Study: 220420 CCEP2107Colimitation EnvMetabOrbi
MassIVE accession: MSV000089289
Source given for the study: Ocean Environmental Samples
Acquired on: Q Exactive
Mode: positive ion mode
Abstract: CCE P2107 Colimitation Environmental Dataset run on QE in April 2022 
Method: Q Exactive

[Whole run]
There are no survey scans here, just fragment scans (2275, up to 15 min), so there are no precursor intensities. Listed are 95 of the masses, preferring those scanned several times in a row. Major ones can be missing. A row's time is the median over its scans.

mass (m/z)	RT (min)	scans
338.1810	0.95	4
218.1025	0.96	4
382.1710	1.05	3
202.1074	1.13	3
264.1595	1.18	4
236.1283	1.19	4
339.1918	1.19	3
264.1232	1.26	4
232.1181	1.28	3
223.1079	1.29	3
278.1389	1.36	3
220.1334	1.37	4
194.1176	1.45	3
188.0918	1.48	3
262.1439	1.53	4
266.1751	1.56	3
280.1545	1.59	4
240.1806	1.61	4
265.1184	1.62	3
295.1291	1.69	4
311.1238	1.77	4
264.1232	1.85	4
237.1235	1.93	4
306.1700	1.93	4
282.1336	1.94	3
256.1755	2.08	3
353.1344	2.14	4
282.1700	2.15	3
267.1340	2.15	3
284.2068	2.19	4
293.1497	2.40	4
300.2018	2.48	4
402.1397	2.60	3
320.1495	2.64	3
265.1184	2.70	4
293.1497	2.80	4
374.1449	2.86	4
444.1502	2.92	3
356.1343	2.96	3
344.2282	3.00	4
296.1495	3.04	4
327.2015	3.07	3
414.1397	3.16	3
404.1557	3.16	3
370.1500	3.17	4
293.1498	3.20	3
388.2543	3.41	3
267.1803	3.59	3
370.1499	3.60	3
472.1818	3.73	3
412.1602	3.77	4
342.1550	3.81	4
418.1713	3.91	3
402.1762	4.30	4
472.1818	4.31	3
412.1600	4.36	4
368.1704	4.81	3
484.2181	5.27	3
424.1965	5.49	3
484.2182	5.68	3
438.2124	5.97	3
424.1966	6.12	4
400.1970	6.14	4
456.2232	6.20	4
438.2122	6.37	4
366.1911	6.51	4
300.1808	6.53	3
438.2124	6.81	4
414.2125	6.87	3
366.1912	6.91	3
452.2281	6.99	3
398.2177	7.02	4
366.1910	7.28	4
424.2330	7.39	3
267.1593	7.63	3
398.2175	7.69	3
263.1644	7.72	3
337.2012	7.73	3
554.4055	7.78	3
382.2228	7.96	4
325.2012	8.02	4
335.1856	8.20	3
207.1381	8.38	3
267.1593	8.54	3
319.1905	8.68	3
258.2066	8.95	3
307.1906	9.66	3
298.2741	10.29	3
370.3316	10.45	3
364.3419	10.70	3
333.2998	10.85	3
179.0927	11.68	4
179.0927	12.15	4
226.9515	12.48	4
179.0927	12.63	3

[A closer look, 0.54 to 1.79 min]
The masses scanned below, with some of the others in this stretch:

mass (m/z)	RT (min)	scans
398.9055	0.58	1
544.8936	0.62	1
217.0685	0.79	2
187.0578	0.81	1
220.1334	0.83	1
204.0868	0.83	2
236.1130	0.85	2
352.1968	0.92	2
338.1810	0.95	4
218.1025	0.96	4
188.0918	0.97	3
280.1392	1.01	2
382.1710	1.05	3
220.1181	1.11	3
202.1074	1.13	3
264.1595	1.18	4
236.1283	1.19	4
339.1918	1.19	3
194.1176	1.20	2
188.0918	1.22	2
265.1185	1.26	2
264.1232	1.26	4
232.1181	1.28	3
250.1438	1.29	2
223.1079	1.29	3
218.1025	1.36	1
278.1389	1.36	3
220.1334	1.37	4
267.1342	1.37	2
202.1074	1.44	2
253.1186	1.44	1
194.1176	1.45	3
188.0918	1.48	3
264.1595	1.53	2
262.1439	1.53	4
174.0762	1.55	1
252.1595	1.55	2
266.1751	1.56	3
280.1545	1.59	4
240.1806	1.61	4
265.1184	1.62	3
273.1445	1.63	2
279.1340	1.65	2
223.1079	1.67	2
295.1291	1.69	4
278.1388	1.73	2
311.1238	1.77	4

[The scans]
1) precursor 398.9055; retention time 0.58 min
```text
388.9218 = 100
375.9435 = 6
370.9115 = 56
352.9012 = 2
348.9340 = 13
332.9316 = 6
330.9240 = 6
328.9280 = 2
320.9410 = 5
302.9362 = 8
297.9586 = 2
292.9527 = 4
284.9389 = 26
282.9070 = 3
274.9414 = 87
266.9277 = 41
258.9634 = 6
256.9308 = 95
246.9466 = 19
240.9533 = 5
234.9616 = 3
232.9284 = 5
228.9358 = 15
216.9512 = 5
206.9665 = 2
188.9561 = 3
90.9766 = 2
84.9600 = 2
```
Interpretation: Likely inorganic or metal-containing ion.

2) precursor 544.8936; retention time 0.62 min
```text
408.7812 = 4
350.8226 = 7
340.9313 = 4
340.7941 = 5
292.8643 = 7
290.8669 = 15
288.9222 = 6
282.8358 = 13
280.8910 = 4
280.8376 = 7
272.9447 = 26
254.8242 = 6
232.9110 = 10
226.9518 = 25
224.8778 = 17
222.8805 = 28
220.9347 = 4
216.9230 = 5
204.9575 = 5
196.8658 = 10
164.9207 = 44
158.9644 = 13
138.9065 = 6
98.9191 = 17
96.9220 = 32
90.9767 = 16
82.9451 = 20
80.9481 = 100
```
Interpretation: Likely inorganic or metal-containing ion.

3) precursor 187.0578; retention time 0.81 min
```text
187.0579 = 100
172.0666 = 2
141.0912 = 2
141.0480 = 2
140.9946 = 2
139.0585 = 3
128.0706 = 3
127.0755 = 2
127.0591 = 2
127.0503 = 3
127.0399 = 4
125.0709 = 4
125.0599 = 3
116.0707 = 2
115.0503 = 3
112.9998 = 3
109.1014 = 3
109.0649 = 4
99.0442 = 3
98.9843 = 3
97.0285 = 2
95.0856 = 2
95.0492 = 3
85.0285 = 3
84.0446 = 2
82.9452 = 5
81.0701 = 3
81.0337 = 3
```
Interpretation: Tentative composition C6H12NaO5+. This scan alone may not settle the call.

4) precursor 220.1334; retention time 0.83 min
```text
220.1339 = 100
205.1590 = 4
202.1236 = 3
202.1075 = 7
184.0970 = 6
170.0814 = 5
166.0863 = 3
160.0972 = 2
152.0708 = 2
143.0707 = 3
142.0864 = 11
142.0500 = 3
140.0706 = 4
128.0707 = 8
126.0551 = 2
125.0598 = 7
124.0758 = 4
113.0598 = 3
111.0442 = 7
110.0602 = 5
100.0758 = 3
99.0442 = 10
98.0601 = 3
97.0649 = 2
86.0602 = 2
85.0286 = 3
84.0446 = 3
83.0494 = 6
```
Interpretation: Ion C13H18NO2+, likely [M+H]+ of C13H17NO2; structure open.
Fragment ions: m/z 83.0494 C5H7O+ loss of C8H11NO; m/z 84.0446 C4H6NO+ loss of C9H12O; m/z 85.0286 C4H5O2+ loss of C9H13N; m/z 86.0602 C4H8NO+ loss of C9H10O; m/z 97.0649 C6H9O+ loss of C7H9NO; m/z 98.0601 C5H8NO+ loss of C8H10O; m/z 99.0442 C5H7O2+ loss of C8H11N; m/z 100.0758 C5H10NO+ loss of C8H8O; m/z 110.0602 C6H8NO+ loss of C7H10O; m/z 111.0442 C6H7O2+ loss of C7H11N; m/z 113.0598 C6H9O2+ loss of C7H9N; m/z 124.0758 C7H10NO+ loss of C6H8O; m/z 125.0598 C7H9O2+ loss of C6H9N; m/z 126.0551 C6H8NO2+ loss of C7H10; m/z 128.0707 C6H10NO2+ loss of C7H8; m/z 140.0706 C7H10NO2+ loss of C6H8; m/z 142.0864 C7H12NO2+ loss of C6H6; m/z 152.0708 C8H10NO2+ loss of C5H8; m/z 166.0863 C9H12NO2+ loss of C4H6; m/z 202.1236 C13H16NO+ loss of H2O; m/z 220.1339 C13H18NO2+ precursor

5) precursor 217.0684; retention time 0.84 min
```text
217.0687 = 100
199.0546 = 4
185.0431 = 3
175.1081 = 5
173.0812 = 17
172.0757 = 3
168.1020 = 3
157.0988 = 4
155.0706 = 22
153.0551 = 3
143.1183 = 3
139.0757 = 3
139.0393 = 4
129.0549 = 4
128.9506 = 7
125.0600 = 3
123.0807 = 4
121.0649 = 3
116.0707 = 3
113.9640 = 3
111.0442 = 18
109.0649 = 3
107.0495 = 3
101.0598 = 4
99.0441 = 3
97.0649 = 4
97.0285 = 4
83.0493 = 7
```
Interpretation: Ion C7H14NaO6+, likely [M+Na]+ of C7H14O6; structure open.

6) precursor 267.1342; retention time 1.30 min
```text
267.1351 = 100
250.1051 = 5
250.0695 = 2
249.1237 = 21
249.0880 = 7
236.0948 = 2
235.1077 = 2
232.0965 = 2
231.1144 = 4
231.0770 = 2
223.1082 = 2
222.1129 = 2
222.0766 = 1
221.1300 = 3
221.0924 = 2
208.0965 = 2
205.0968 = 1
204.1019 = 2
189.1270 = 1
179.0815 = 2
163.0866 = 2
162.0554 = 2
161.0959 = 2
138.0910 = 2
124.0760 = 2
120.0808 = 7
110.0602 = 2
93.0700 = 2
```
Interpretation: The ion is C13H19N2O4+.
Fragment ions: m/z 93.0700 C7H9+ loss of C6H10N2O4; m/z 110.0602 C6H8NO+ loss of C7H11NO3; m/z 120.0808 C8H10N+ loss of C5H9NO4; m/z 124.0760 C7H10NO+ loss of C6H9NO3; m/z 138.0910 C8H12NO+ loss of C5H7NO3; m/z 161.0959 C11H13O+ loss of C2H6N2O3; m/z 162.0554 C9H8NO2+ loss of C4H11NO2; m/z 163.0866 C9H11N2O+ loss of C4H8O3; m/z 179.0815 C9H11N2O2+ loss of C4H8O2; m/z 204.1019 C12H14NO2+ loss of CH5NO2; m/z 205.0968 C11H13N2O2+ loss of C2H6O2; m/z 208.0965 C11H14NO3+ loss of C2H5NO; m/z 221.0924 C11H13N2O3+ loss of C2H6O; m/z 222.0766 C11H12NO4+ loss of C2H7N; m/z 222.1129 C12H16NO3+ loss of CH3NO; m/z 223.1082 C11H15N2O3+ loss of C2H4O; m/z 232.0965 C13H14NO3+ loss of H2O + NH3; m/z 235.1077 C12H15N2O3+ loss of CH4O; m/z 249.1237 C13H17N2O3+ loss of H2O; m/z 267.1351 C13H19N2O4+ precursor

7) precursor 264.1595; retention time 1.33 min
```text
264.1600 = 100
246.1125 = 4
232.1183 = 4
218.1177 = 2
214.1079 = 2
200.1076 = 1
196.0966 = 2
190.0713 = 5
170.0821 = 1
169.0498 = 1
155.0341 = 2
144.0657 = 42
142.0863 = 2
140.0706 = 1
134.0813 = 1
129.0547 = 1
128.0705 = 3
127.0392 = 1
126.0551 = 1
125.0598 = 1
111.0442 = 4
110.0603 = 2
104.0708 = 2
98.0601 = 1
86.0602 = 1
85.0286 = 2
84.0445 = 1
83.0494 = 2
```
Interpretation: The ion is C15H22NO3+.
Fragment ions: m/z 83.0494 C5H7O+ loss of C10H15NO2; m/z 85.0286 C4H5O2+ loss of C11H17NO; m/z 104.0708 C4H10NO2+ loss of C11H12O; m/z 110.0603 C6H8NO+ loss of C9H14O2; m/z 111.0442 C6H7O2+ loss of C9H15NO; m/z 128.0705 C6H10NO2+ loss of C9H12O; m/z 144.0657 C6H10NO3+ loss of C9H12; m/z 218.1177 C13H16NO2+ loss of C2H6O; m/z 264.1600 C15H22NO3+ precursor

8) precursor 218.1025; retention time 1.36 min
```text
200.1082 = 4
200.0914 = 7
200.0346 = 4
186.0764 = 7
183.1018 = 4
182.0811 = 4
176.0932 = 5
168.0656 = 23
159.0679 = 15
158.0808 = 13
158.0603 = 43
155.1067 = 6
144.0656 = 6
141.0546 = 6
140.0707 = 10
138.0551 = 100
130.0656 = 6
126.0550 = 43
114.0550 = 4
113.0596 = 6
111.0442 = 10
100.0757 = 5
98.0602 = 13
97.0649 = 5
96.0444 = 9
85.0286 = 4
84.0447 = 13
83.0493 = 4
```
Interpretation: The ion is C9H16NO5+.
Fragment ions: m/z 84.0447 C4H6NO+ loss of C5H10O4; m/z 96.0444 C5H6NO+ loss of C4H10O4; m/z 97.0649 C6H9O+ loss of C3H7NO4; m/z 98.0602 C5H8NO+ loss of C4H8O4; m/z 100.0757 C5H10NO+ loss of C4H6O4; m/z 111.0442 C6H7O2+ loss of C3H9NO3; m/z 113.0596 C6H9O2+ loss of C3H7NO3; m/z 114.0550 C5H8NO2+ loss of C4H8O3; m/z 126.0550 C6H8NO2+ loss of C3H8O3; m/z 138.0551 C7H8NO2+; m/z 140.0707 C7H10NO2+ loss of C2H6O3; m/z 141.0546 C7H9O3+ loss of C2H7NO2; m/z 144.0656 C6H10NO3+ loss of C3H6O2; m/z 158.0808 C7H12NO3+ loss of C2H4O2; m/z 168.0656 C8H10NO3+; m/z 186.0764 C8H12NO4+ loss of CH4O; m/z 200.0914 C9H14NO4+ loss of H2O

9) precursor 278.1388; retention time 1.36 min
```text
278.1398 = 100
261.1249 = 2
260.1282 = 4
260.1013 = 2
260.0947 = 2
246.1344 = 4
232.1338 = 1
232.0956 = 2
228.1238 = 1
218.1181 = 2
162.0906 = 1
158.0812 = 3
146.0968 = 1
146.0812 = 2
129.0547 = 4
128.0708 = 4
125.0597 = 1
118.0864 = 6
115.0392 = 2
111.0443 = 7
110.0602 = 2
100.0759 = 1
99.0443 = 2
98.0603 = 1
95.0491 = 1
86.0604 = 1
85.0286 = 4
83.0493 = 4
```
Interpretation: The ion is C15H20NO4+.
Fragment ions: m/z 83.0493 C5H7O+ loss of C10H13NO3; m/z 85.0286 C4H5O2+ loss of C11H15NO2; m/z 86.0604 C4H8NO+ loss of C11H12O3; m/z 95.0491 C6H7O+ loss of C9H13NO3; m/z 98.0603 C5H8NO+ loss of C10H12O3; m/z 99.0443 C5H7O2+ loss of C10H13NO2; m/z 100.0759 C5H10NO+ loss of C10H10O3; m/z 110.0602 C6H8NO+ loss of C9H12O3; m/z 111.0443 C6H7O2+ loss of C9H13NO2; m/z 115.0392 C5H7O3+ loss of C10H13NO; m/z 118.0864 C5H12NO2+ loss of C10H8O2; m/z 125.0597 C7H9O2+ loss of C8H11NO2; m/z 128.0708 C6H10NO2+ loss of C9H10O2; m/z 129.0547 C6H9O3+ loss of C9H11NO; m/z 146.0812 C6H12NO3+ loss of C9H8O; m/z 146.0968 C10H12N+ loss of C5H8O4; m/z 158.0812 C7H12NO3+ loss of C8H8O; m/z 162.0906 C10H12NO+ loss of C5H8O3; m/z 218.1181 C13H16NO2+ loss of C2H4O2; m/z 228.1238 C11H18NO4+ loss of C4H2; m/z 232.1338 C14H18NO2+ loss of CH2O2; m/z 260.1282 C15H18NO3+ loss of H2O; m/z 278.1398 C15H20NO4+ precursor

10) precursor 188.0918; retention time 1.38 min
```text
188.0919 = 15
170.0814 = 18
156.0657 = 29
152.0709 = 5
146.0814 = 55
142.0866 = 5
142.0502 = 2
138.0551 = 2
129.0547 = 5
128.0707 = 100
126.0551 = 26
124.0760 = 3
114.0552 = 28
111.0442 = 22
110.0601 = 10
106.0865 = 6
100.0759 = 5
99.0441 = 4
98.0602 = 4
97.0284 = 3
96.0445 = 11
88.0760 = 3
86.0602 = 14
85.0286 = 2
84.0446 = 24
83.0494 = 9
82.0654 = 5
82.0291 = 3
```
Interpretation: The ion is C8H14NO4+. Class: Organooxygen compounds.
Fragment ions: m/z 82.0654 C5H8N+ loss of C3H6O4; m/z 83.0494 C5H7O+ loss of C3H7NO3; m/z 84.0446 C4H6NO+ loss of C4H8O3; m/z 86.0602 C4H8NO+ loss of C4H6O3; m/z 96.0445 C5H6NO+ loss of C3H8O3; m/z 100.0759 C5H10NO+ loss of C3H4O3; m/z 106.0865 C4H12NO2+ loss of C4H2O2; m/z 110.0601 C6H8NO+ loss of C2H6O3; m/z 111.0442 C6H7O2+ loss of C2H7NO2; m/z 114.0552 C5H8NO2+ loss of C3H6O2; m/z 126.0551 C6H8NO2+ loss of C2H6O2; m/z 128.0707 C6H10NO2+ loss of C2H4O2; m/z 129.0547 C6H9O3+ loss of C2H5NO; m/z 142.0866 C7H12NO2+ loss of CH2O2; m/z 146.0814 C6H12NO3+ loss of C2H2O; m/z 152.0709 C8H10NO2+ loss of 2 H2O; m/z 156.0657 C7H10NO3+ loss of CH4O; m/z 170.0814 C8H12NO3+ loss of H2O; m/z 188.0919 C8H14NO4+ precursor

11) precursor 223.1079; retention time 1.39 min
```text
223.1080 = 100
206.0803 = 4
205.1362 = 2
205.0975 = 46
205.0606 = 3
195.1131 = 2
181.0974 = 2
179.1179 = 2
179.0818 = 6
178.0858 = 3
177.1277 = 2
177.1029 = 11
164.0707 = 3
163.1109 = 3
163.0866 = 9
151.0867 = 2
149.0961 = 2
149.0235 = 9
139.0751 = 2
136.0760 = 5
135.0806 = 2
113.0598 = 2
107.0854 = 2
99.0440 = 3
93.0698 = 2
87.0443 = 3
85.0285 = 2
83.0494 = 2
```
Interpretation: The ion is C11H15N2O3+.
Fragment ions: m/z 83.0494 C5H7O+ loss of C6H8N2O2; m/z 87.0443 C4H7O2+ loss of C7H8N2O; m/z 99.0440 C5H7O2+ loss of C6H8N2O; m/z 135.0806 C9H11O+ loss of C2H4N2O2; m/z 136.0760 C8H10NO+ loss of C3H5NO2; m/z 149.0235 C8H5O3+ loss of C3H10N2; m/z 149.0961 C10H13O+ loss of CH2N2O2; m/z 151.0867 C8H11N2O+ loss of C3H4O2; m/z 163.0866 C9H11N2O+ loss of C2H4O2; m/z 164.0707 C9H10NO2+ loss of C2H5NO; m/z 177.1029 C10H13N2O+ loss of CH2O2; m/z 178.0858 C10H12NO2+ loss of CH3NO; m/z 179.0818 C9H11N2O2+ loss of C2H4O; m/z 179.1179 C10H15N2O+ loss of CO2; m/z 205.0975 C11H13N2O2+ loss of H2O; m/z 223.1080 C11H15N2O3+ precursor

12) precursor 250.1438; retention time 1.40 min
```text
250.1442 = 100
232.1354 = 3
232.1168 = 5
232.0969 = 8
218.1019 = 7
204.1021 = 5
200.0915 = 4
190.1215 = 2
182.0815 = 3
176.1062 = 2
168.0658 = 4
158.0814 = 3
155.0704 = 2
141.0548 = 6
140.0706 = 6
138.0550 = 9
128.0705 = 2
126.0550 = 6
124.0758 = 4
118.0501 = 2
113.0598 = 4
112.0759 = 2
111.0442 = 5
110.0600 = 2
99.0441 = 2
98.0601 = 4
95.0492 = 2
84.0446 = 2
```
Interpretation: The ion is C14H20NO3+.
Fragment ions: m/z 84.0446 C4H6NO+ loss of C10H14O2; m/z 95.0492 C6H7O+ loss of C8H13NO2; m/z 98.0601 C5H8NO+ loss of C9H12O2; m/z 99.0441 C5H7O2+ loss of C9H13NO; m/z 110.0600 C6H8NO+ loss of C8H12O2; m/z 111.0442 C6H7O2+ loss of C8H13NO; m/z 112.0759 C6H10NO+ loss of C8H10O2; m/z 113.0598 C6H9O2+ loss of C8H11NO; m/z 118.0501 C4H8NO3+ loss of C10H12; m/z 124.0758 C7H10NO+ loss of C7H10O2; m/z 126.0550 C6H8NO2+ loss of C8H12O; m/z 128.0705 C6H10NO2+ loss of C8H10O; m/z 138.0550 C7H8NO2+ loss of C7H12O; m/z 140.0706 C7H10NO2+ loss of C7H10O; m/z 141.0548 C7H9O3+ loss of C7H11N; m/z 155.0704 C8H11O3+ loss of C6H9N; m/z 158.0814 C7H12NO3+ loss of C7H8; m/z 168.0658 C8H10NO3+ loss of C6H10; m/z 176.1062 C11H14NO+ loss of C3H6O2; m/z 182.0815 C9H12NO3+ loss of C5H8; m/z 204.1021 C12H14NO2+ loss of C2H6O; m/z 250.1442 C14H20NO3+ precursor

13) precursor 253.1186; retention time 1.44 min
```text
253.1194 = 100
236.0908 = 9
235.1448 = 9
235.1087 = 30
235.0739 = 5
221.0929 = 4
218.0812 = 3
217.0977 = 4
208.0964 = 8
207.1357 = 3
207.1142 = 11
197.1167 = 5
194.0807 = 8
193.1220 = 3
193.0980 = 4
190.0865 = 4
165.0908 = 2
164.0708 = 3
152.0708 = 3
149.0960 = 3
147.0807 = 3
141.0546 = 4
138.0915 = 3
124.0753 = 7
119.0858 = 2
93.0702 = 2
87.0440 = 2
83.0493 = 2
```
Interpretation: The ion is C12H17N2O4+.
Fragment ions: m/z 83.0493 C5H7O+ loss of C7H10N2O3; m/z 87.0440 C4H7O2+ loss of C8H10N2O2; m/z 93.0702 C7H9+ loss of C5H8N2O4; m/z 119.0858 C9H11+ loss of C3H6N2O4; m/z 124.0753 C7H10NO+ loss of C5H7NO3; m/z 138.0915 C8H12NO+ loss of C4H5NO3; m/z 141.0546 C7H9O3+ loss of C5H8N2O; m/z 147.0807 C10H11O+ loss of C2H6N2O3; m/z 149.0960 C10H13O+ loss of C2H4N2O3; m/z 152.0708 C8H10NO2+ loss of C4H7NO2; m/z 164.0708 C9H10NO2+ loss of C3H7NO2; m/z 165.0908 C10H13O2+ loss of C2H4N2O2; m/z 190.0865 C11H12NO2+ loss of CH5NO2; m/z 193.0980 C10H13N2O2+ loss of C2H4O2; m/z 194.0807 C10H12NO3+ loss of C2H5NO; m/z 197.1167 C11H17O3+ loss of CN2O; m/z 208.0964 C11H14NO3+ loss of CH3NO; m/z 217.0977 C12H13N2O2+ loss of 2 H2O; m/z 218.0812 C12H12NO3+ loss of H2O + NH3; m/z 221.0929 C11H13N2O3+ loss of CH4O; m/z 235.1087 C12H15N2O3+ loss of H2O; m/z 253.1194 C12H17N2O4+ precursor

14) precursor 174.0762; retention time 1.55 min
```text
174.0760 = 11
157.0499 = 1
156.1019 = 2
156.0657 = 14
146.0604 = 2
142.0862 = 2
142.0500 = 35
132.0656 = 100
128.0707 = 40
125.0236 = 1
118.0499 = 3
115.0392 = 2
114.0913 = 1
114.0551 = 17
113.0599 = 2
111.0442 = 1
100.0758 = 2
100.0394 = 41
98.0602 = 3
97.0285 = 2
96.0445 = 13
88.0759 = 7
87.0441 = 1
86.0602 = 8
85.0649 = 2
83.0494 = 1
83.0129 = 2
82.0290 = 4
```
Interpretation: The ion is C7H12NO4+.
Fragment ions: m/z 86.0602 C4H8NO+ loss of C3H4O3; m/z 88.0759 C4H10NO+ loss of C3H2O3; m/z 96.0445 C5H6NO+ loss of C2H6O3; m/z 100.0394 C4H6NO2+ loss of C3H6O2; m/z 114.0551 C5H8NO2+ loss of C2H4O2; m/z 128.0707 C6H10NO2+ loss of CH2O2; m/z 132.0656 C5H10NO3+ loss of C2H2O; m/z 142.0500 C6H8NO3+ loss of CH4O; m/z 156.0657 C7H10NO3+ loss of H2O; m/z 174.0760 C7H12NO4+ precursor

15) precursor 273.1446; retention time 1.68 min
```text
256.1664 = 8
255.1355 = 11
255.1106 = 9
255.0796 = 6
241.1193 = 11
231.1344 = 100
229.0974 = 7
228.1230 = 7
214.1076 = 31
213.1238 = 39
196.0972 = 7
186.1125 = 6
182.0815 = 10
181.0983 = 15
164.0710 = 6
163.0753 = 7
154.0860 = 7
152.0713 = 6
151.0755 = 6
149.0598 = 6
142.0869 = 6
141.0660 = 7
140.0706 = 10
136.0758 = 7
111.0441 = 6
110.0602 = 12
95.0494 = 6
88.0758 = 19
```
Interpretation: The ion is C12H21N2O5+.
Fragment ions: m/z 88.0758 C4H10NO+ loss of C8H11NO4; m/z 95.0494 C6H7O+ loss of C6H14N2O4; m/z 110.0602 C6H8NO+ loss of C6H13NO4; m/z 111.0441 C6H7O2+ loss of C6H14N2O3; m/z 136.0758 C8H10NO+ loss of C4H11NO4; m/z 140.0706 C7H10NO2+ loss of C5H11NO3; m/z 141.0660 C6H9N2O2+ loss of C6H12O3; m/z 142.0869 C7H12NO2+ loss of C5H9NO3; m/z 149.0598 C9H9O2+; m/z 151.0755 C9H11O2+ loss of C3H10N2O3; m/z 152.0713 C8H10NO2+ loss of C4H11NO3; m/z 154.0860 C8H12NO2+ loss of C4H9NO3; m/z 163.0753 C10H11O2+; m/z 164.0710 C9H10NO2+; m/z 181.0983 C9H13N2O2+ loss of C3H8O3; m/z 182.0815 C9H12NO3+ loss of C3H9NO2; m/z 186.1125 C9H16NO3+ loss of C3H5NO2; m/z 196.0972 C10H14NO3+ loss of C2H7NO2; m/z 213.1238 C10H17N2O3+ loss of C2H4O2; m/z 214.1076 C10H16NO4+ loss of C2H5NO; m/z 228.1230 C11H18NO4+ loss of CH3NO; m/z 231.1344 C10H19N2O4+ loss of C2H2O; m/z 241.1193 C11H17N2O4+ loss of CH4O

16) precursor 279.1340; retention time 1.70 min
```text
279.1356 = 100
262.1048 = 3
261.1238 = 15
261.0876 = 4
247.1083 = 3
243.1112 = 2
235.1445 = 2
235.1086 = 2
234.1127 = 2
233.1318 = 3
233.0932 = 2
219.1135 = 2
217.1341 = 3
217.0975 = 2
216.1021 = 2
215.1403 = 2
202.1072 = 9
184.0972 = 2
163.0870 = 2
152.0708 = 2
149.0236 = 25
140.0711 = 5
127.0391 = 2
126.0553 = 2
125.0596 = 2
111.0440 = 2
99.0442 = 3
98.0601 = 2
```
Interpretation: The ion is C14H19N2O4+.
Fragment ions: m/z 98.0601 C5H8NO+ loss of C9H11NO3; m/z 99.0442 C5H7O2+ loss of C9H12N2O2; m/z 111.0440 C6H7O2+ loss of C8H12N2O2; m/z 125.0596 C7H9O2+ loss of C7H10N2O2; m/z 126.0553 C6H8NO2+ loss of C8H11NO2; m/z 127.0391 C6H7O3+ loss of C8H12N2O; m/z 140.0711 C7H10NO2+ loss of C7H9NO2; m/z 149.0236 C8H5O3+ loss of C6H14N2O; m/z 152.0708 C8H10NO2+ loss of C6H9NO2; m/z 163.0870 C9H11N2O+ loss of C5H8O3; m/z 184.0972 C9H14NO3+ loss of C5H5NO; m/z 202.1072 C9H16NO4+ loss of C5H3N; m/z 216.1021 C13H14NO2+ loss of CH5NO2; m/z 217.0975 C12H13N2O2+ loss of C2H6O2; m/z 217.1341 C13H17N2O+ loss of CH2O3; m/z 219.1135 C12H15N2O2+ loss of C2H4O2; m/z 233.0932 C12H13N2O3+ loss of C2H6O; m/z 234.1127 C13H16NO3+ loss of CH3NO; m/z 235.1086 C12H15N2O3+ loss of C2H4O; m/z 235.1445 C13H19N2O2+ loss of CO2; m/z 247.1083 C13H15N2O3+ loss of CH4O; m/z 261.1238 C14H17N2O3+ loss of H2O; m/z 279.1356 C14H19N2O4+ precursor

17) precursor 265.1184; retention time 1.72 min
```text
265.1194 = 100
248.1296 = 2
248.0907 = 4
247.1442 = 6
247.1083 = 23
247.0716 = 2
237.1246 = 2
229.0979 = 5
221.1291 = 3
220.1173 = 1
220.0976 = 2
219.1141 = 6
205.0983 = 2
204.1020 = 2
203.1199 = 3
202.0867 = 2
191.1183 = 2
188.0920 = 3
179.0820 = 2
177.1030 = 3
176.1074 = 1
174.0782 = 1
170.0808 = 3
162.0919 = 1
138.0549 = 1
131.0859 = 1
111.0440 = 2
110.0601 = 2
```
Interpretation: The ion is C13H17N2O4+.
Fragment ions: m/z 110.0601 C6H8NO+ loss of C7H9NO3; m/z 111.0440 C6H7O2+ loss of C7H10N2O2; m/z 131.0859 C10H11+ loss of C3H6N2O4; m/z 138.0549 C7H8NO2+ loss of C6H9NO2; m/z 162.0919 C10H12NO+ loss of C3H5NO3; m/z 170.0808 C8H12NO3+ loss of C5H5NO; m/z 176.1074 C11H14NO+ loss of C2H3NO3; m/z 177.1030 C10H13N2O+ loss of C3H4O3; m/z 179.0820 C9H11N2O2+ loss of C4H6O2; m/z 188.0920 C8H14NO4+ loss of C5H3N; m/z 191.1183 C11H15N2O+ loss of C2H2O3; m/z 202.0867 C12H12NO2+ loss of CH5NO2; m/z 204.1020 C12H14NO2+ loss of CH3NO2; m/z 205.0983 C11H13N2O2+ loss of C2H4O2; m/z 220.0976 C12H14NO3+ loss of CH3NO; m/z 221.1291 C12H17N2O2+ loss of CO2; m/z 229.0979 C13H13N2O2+ loss of 2 H2O; m/z 247.1083 C13H15N2O3+ loss of H2O; m/z 265.1194 C13H17N2O4+ precursor

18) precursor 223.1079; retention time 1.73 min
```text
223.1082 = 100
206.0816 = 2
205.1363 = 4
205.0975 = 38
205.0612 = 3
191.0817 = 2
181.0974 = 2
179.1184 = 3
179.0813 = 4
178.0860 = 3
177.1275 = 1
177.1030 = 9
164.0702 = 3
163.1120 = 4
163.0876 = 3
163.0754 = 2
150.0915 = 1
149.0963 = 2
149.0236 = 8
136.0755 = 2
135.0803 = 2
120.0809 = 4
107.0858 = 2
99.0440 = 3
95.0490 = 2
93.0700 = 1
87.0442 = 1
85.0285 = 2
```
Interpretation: The ion is C11H15N2O3+.
Fragment ions: m/z 85.0285 C4H5O2+ loss of C7H10N2O; m/z 95.0490 C6H7O+ loss of C5H8N2O2; m/z 99.0440 C5H7O2+ loss of C6H8N2O; m/z 107.0858 C8H11+ loss of C3H4N2O3; m/z 120.0809 C8H10N+ loss of C3H5NO3; m/z 135.0803 C9H11O+ loss of C2H4N2O2; m/z 136.0755 C8H10NO+ loss of C3H5NO2; m/z 149.0236 C8H5O3+ loss of C3H10N2; m/z 149.0963 C10H13O+ loss of CH2N2O2; m/z 163.0754 C10H11O2+ loss of CH4N2O; m/z 163.0876 C9H11N2O+ loss of C2H4O2; m/z 164.0702 C9H10NO2+ loss of C2H5NO; m/z 177.1030 C10H13N2O+ loss of CH2O2; m/z 178.0860 C10H12NO2+ loss of CH3NO; m/z 179.0813 C9H11N2O2+ loss of C2H4O; m/z 179.1184 C10H15N2O+ loss of CO2; m/z 181.0974 C9H13N2O2+ loss of C2H2O; m/z 191.0817 C10H11N2O2+ loss of CH4O; m/z 205.0975 C11H13N2O2+ loss of H2O; m/z 206.0816 C11H12NO3+ loss of NH3; m/z 223.1082 C11H15N2O3+ precursor

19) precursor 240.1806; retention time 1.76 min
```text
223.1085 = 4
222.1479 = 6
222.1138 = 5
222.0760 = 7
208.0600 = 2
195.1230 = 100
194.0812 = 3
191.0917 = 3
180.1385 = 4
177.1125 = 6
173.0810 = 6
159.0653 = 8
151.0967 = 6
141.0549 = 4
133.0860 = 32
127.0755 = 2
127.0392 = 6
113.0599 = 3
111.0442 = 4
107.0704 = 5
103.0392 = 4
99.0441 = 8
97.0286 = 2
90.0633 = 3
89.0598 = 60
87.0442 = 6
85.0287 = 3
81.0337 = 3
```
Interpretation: Ion C10H26NO5+, likely [M+NH4]+ of C10H22O5; structure open. Class: Organooxygen compounds.
Fragment ions: m/z 87.0442 C4H7O2+; m/z 89.0598 C4H9O2+; m/z 99.0441 C5H7O2+; m/z 103.0392 C4H7O3+; m/z 107.0704 C4H11O3+ loss of C6H15NO2; m/z 151.0967 C6H15O4+ loss of C4H11NO; m/z 177.1125 C8H17O4+; m/z 195.1230 C8H19O5+ loss of C2H7N
Structure candidates for C10H22O5 [M+NH4]+, most likely first: 0.43 3,6,9,12-Tetraoxatetradecan-1-ol, CCOCCOCCOCCOCCO; 0.57 not listed

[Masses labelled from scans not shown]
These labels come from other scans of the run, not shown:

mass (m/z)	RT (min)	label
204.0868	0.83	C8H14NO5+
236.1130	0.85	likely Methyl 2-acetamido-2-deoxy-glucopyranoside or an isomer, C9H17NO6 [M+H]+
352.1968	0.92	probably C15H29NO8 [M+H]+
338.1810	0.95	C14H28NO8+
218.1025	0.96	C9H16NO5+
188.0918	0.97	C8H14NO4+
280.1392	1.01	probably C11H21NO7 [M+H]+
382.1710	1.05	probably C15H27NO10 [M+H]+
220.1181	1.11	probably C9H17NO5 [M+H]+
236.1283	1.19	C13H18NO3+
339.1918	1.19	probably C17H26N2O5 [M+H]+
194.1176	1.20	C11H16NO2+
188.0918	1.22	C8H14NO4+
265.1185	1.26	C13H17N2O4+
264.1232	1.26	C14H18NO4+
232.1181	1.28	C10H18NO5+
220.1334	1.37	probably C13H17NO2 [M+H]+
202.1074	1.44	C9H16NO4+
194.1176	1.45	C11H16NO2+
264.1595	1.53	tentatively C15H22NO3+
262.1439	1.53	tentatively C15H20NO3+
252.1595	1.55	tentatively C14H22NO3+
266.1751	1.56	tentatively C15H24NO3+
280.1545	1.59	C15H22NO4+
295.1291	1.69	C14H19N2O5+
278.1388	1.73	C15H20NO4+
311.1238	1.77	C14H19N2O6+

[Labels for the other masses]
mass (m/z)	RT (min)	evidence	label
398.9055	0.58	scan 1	probably an inorganic or metal-containing ion
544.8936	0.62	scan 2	probably an inorganic or metal-containing ion
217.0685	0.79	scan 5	probably C7H14O6 [M+Na]+
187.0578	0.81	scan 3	tentatively C6H12NaO5+
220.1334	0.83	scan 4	probably C13H17NO2 [M+H]+
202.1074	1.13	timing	probably [M+H-H2O]+ of the molecule that gives 220.1181 (C9H17NO5)
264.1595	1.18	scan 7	C15H22NO3+
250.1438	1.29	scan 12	C14H20NO3+
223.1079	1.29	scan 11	C11H15N2O3+
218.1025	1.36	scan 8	C9H16NO5+
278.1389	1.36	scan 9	C15H20NO4+
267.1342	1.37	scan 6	C13H19N2O4+
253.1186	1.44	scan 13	C12H17N2O4+
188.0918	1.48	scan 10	C8H14NO4+
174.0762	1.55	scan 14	C7H12NO4+
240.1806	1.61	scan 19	probably C10H22O5 [M+NH4]+
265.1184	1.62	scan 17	C13H17N2O4+
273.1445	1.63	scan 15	C12H21N2O5+
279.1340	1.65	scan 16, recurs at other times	C14H19N2O4+ (perhaps background, or a peak's tail)
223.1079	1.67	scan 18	C11H15N2O3+

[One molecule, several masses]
- At 1.11 min, 2 masses probably come from one molecule, C9H17NO5: 220.1181 [M+H]+ and 202.1074 [M+H-H2O]+.